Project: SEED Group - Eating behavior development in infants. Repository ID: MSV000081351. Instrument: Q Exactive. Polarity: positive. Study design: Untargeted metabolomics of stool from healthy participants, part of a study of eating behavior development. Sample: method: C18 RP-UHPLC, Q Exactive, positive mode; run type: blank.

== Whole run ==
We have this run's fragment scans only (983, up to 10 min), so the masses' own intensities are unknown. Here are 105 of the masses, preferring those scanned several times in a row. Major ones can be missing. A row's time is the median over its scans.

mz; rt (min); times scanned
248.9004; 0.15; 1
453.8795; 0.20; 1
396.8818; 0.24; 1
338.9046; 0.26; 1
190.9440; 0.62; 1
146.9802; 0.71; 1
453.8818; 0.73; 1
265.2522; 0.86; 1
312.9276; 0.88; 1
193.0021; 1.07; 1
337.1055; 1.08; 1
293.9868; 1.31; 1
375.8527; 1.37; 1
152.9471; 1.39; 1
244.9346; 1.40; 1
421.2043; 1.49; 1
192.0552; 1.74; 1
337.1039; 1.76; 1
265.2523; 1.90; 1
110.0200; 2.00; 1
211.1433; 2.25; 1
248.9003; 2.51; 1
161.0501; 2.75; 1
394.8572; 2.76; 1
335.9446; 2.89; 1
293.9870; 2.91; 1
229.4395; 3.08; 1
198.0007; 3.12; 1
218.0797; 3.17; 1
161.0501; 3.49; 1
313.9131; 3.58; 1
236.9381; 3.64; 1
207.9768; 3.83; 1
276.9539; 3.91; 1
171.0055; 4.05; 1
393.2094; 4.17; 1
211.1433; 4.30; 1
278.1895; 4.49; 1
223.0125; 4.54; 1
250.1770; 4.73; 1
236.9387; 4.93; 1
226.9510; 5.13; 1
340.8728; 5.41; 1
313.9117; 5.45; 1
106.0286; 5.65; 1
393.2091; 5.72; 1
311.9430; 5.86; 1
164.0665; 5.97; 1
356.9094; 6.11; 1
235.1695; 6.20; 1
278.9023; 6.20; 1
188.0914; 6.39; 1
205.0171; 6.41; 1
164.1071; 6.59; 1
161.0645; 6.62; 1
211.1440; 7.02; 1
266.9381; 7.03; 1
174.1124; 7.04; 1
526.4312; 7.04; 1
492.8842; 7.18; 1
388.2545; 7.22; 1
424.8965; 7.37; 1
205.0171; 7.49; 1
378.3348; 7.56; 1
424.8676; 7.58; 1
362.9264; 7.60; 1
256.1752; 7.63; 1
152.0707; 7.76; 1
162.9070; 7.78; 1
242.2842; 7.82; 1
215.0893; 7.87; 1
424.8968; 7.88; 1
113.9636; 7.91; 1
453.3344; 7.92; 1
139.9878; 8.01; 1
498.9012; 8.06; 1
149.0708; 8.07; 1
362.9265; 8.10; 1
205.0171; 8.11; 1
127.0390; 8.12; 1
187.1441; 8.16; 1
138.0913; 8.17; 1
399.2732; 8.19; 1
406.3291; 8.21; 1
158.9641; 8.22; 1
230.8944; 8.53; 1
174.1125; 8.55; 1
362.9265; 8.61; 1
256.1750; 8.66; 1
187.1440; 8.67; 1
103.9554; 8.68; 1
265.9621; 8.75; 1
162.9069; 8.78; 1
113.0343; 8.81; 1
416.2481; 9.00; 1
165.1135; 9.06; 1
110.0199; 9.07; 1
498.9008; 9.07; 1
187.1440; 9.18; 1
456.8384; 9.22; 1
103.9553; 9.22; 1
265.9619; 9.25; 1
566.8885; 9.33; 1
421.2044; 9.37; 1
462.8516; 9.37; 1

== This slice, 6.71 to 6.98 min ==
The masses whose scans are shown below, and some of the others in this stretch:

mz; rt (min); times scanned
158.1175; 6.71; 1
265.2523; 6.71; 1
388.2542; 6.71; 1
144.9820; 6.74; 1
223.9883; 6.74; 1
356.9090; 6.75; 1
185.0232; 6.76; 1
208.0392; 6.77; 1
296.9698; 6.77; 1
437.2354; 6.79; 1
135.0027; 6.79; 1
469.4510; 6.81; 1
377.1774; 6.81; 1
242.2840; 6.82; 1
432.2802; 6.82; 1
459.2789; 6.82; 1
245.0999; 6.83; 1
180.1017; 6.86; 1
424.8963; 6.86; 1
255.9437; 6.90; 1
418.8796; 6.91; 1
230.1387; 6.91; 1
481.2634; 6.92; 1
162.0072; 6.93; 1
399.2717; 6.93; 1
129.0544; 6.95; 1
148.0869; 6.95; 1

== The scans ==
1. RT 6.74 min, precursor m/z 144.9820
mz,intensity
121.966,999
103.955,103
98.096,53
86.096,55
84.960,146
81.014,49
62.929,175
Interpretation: Likely inorganic or metal-containing ion.

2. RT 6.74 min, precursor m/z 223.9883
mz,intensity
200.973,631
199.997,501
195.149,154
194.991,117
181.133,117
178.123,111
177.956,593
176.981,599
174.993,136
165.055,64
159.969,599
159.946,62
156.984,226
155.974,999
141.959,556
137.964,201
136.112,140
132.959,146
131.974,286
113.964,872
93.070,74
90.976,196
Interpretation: Likely inorganic or metal-containing ion.

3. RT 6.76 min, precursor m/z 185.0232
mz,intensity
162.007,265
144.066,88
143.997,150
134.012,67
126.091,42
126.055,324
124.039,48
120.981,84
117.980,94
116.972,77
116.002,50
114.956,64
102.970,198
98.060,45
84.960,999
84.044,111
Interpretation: Reads as calcium adduct ion (CaC5H9N2O3+).

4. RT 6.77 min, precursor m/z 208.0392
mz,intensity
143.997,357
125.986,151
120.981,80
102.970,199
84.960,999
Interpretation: Reads as calcium adduct ion (CaC7H10N3O2+).

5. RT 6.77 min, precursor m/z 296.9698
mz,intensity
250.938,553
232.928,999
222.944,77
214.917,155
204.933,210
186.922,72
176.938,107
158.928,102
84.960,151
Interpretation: Likely inorganic or metal-containing ion.

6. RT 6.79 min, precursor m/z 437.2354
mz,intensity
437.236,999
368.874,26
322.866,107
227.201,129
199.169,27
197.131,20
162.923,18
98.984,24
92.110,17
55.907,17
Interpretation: [M+Na]+ of C18H38O10, probably Nonaethylene glycol, OCCOCCOCCOCCOCCOCCOCCOCCOCCO. This ion alone may not settle the call.
Peak formulas, by exact mass: 199.169: C12H23O2+ | 227.201: C14H27O2+ | 437.236: C18H38NaO10+ precursor

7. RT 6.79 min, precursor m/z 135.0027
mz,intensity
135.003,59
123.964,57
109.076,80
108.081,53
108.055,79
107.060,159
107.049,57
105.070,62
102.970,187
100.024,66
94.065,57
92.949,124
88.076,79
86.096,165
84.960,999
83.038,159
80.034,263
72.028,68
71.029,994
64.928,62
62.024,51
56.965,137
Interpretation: No confident formula. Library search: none.

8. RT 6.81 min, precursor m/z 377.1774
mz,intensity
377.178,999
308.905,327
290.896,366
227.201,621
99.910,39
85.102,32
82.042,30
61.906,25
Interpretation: Tentative composition C15H30NaO9+. This ion alone may not settle the call.

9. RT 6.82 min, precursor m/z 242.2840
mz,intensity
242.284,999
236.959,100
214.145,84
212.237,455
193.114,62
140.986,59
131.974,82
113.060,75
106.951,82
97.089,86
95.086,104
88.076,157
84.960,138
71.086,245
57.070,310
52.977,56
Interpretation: Ion formula C16H36N+; adduct and structure open.

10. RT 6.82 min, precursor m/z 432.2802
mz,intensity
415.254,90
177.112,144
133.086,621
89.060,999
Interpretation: [M+NH4]+ of C18H38O10, probably Nonaethylene glycol, OCCOCCOCCOCCOCCOCCOCCOCCOCCO. Class: Organooxygen compounds.
Peak formulas, by exact mass: 89.060: C4H9O2+ from *CCOCCO | 133.086: C6H13O3+ from *CCOCCOCCO | 177.112: C8H17O4+ from *CCOCCOCCOCCO | 415.254: C18H39O10+ loss of NH3
Ranked candidates for C18H38O10 [M+NH4]+: 0.87 Nonaethylene glycol, OCCOCCOCCOCCOCCOCCOCCOCCOCCO | 0.13 other

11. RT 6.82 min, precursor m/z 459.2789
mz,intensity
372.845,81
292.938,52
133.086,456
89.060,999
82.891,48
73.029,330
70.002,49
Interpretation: [M+H]+ of C20H42O11, probably decaethylene glycol, OCCOCCOCCOCCOCCOCCOCCOCCOCCOCCO. Class: Organooxygen compounds.
Peak formulas, by exact mass: 73.029: C3H5O2+ | 89.060: C4H9O2+ from *CCOCCO | 133.086: C6H13O3+ from *CCOCCOCCO
Ranked candidates for C20H42O11 [M+H]+: 0.89 decaethylene glycol, OCCOCCOCCOCCOCCOCCOCCOCCOCCOCCO | 0.11 other

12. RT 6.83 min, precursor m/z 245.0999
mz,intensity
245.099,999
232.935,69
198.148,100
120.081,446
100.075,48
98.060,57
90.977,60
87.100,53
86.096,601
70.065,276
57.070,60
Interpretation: Low-mass fragments fit 120.081 C8H10N+, 98.060 C5H8NO+, 86.096 C5H12N+, 70.065 C4H8N+, 57.070 C4H9+. Often a marker: 120.081 (phenylalanine immonium), 86.096 (leucine or isoleucine immonium), 70.065 (proline immonium); isomers are possible. No confident formula. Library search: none.

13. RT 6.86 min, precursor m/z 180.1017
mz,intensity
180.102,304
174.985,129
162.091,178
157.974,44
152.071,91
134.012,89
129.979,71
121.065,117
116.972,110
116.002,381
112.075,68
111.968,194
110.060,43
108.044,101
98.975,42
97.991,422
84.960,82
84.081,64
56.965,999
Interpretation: Ion C10H14NO2+, likely [M+H]+ of C10H13NO2; structure open. Some main peaks are unassigned, so the spectrum may be mixed.

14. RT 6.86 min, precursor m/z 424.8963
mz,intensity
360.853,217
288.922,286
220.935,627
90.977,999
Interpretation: Likely inorganic or metal-containing ion. A better scan would help confirm this.

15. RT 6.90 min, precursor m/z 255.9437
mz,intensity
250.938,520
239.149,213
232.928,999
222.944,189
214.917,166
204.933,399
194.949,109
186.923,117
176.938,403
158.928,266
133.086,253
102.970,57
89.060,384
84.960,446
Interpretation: Likely inorganic or metal-containing ion.

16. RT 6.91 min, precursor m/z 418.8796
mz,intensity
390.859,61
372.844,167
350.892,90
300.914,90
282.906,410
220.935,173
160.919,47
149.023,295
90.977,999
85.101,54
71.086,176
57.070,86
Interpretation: Likely inorganic or metal-containing ion.

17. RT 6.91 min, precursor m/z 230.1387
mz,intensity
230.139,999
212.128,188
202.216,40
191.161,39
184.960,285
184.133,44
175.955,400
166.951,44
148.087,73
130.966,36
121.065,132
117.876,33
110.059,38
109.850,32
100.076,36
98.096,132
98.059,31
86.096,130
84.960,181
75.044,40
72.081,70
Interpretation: Tentative composition C11H20NO4+. A better scan would help confirm this.

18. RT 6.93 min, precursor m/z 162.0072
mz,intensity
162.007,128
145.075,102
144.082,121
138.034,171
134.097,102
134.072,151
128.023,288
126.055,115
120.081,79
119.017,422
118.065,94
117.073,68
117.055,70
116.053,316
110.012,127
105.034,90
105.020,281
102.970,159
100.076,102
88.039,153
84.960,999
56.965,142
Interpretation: Likely inorganic or metal-containing ion. A better scan would help confirm this.

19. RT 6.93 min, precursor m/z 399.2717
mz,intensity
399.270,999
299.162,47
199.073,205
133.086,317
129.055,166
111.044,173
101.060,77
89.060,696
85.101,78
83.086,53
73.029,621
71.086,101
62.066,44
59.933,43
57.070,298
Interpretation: Ion C20H40NaO6+, likely [M+Na]+ of C20H40O6; structure open. A better scan would help confirm this.
Peak formulas, by exact mass: 57.070: C4H9+ | 71.086: C5H11+ | 73.029: C3H5O2+ | 83.086: C6H11+ | 85.101: C6H13+ | 89.060: C4H9O2+ | 101.060: C5H9O2+ | 111.044: C6H7O2+ | 129.055: C6H9O3+ | 133.086: C6H13O3+ | 399.270: C20H40NaO6+ precursor

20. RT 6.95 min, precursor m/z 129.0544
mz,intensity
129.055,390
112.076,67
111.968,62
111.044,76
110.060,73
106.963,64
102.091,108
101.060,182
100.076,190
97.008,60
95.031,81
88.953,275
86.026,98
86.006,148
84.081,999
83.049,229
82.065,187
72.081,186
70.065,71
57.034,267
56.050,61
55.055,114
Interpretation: Losses from the precursor: CO to 101.060, CH2O2 to 83.049, C2H2O3 to 55.055. Low-mass fragments fit 101.060 C5H9O2+, 83.049 C5H7O+, 57.034 C3H5O+, 56.050 C3H6N+, 55.055 C4H7+. No confident formula. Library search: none.

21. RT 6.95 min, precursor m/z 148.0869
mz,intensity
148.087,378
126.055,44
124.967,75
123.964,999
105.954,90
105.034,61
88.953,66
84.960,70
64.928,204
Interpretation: Tentative composition C8H10N3+. A better scan would help confirm this. Some main peaks are unassigned, so the spectrum may be mixed.

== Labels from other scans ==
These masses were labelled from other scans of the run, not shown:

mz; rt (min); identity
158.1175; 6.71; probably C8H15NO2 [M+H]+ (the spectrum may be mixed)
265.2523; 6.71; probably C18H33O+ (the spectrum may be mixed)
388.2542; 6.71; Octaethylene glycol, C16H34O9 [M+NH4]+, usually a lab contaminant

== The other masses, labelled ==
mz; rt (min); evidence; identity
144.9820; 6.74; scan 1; probably an inorganic or metal-containing ion
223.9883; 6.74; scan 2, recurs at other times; probably an inorganic or metal-containing ion (perhaps background, or a peak's tail)
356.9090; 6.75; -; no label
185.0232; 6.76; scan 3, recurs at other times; probably a calcium adduct ion (perhaps background, or a peak's tail)
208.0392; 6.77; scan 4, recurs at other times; probably a calcium adduct ion (perhaps background, or a peak's tail)
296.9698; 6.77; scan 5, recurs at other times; probably an inorganic or metal-containing ion (perhaps background, or a peak's tail)
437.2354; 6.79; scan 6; likely Nonaethylene glycol, C18H38O10 [M+Na]+, usually a lab contaminant
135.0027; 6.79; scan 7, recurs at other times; no label (perhaps background, or a peak's tail)
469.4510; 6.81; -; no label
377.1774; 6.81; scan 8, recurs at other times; tentatively C15H30NaO9+ (perhaps background, or a peak's tail)
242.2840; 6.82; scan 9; probably C16H36N+
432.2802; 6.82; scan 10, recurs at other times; likely Nonaethylene glycol, C18H38O10 [M+NH4]+, usually a lab contaminant (perhaps background, or a peak's tail)
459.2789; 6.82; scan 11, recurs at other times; likely decaethylene glycol, C20H42O11 [M+H]+, usually a lab contaminant (perhaps background, or a peak's tail)
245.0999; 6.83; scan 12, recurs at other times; no label (perhaps background, or a peak's tail)
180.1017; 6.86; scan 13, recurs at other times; probably C10H13NO2 [M+H]+ (the spectrum may be mixed) (perhaps background, or a peak's tail)
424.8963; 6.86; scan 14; probably an inorganic or metal-containing ion
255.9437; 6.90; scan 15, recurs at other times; probably an inorganic or metal-containing ion (perhaps background, or a peak's tail)
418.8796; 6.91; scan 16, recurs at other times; probably an inorganic or metal-containing ion (perhaps background, or a peak's tail)
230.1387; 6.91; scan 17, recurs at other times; tentatively C11H20NO4+ (perhaps background, or a peak's tail)
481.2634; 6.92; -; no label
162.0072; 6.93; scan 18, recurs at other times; probably an inorganic or metal-containing ion (perhaps background, or a peak's tail)
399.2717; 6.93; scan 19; probably C20H40O6 [M+Na]+
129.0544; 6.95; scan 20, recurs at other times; no label (perhaps background, or a peak's tail)
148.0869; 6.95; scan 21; tentatively C8H10N3+ (the spectrum may be mixed)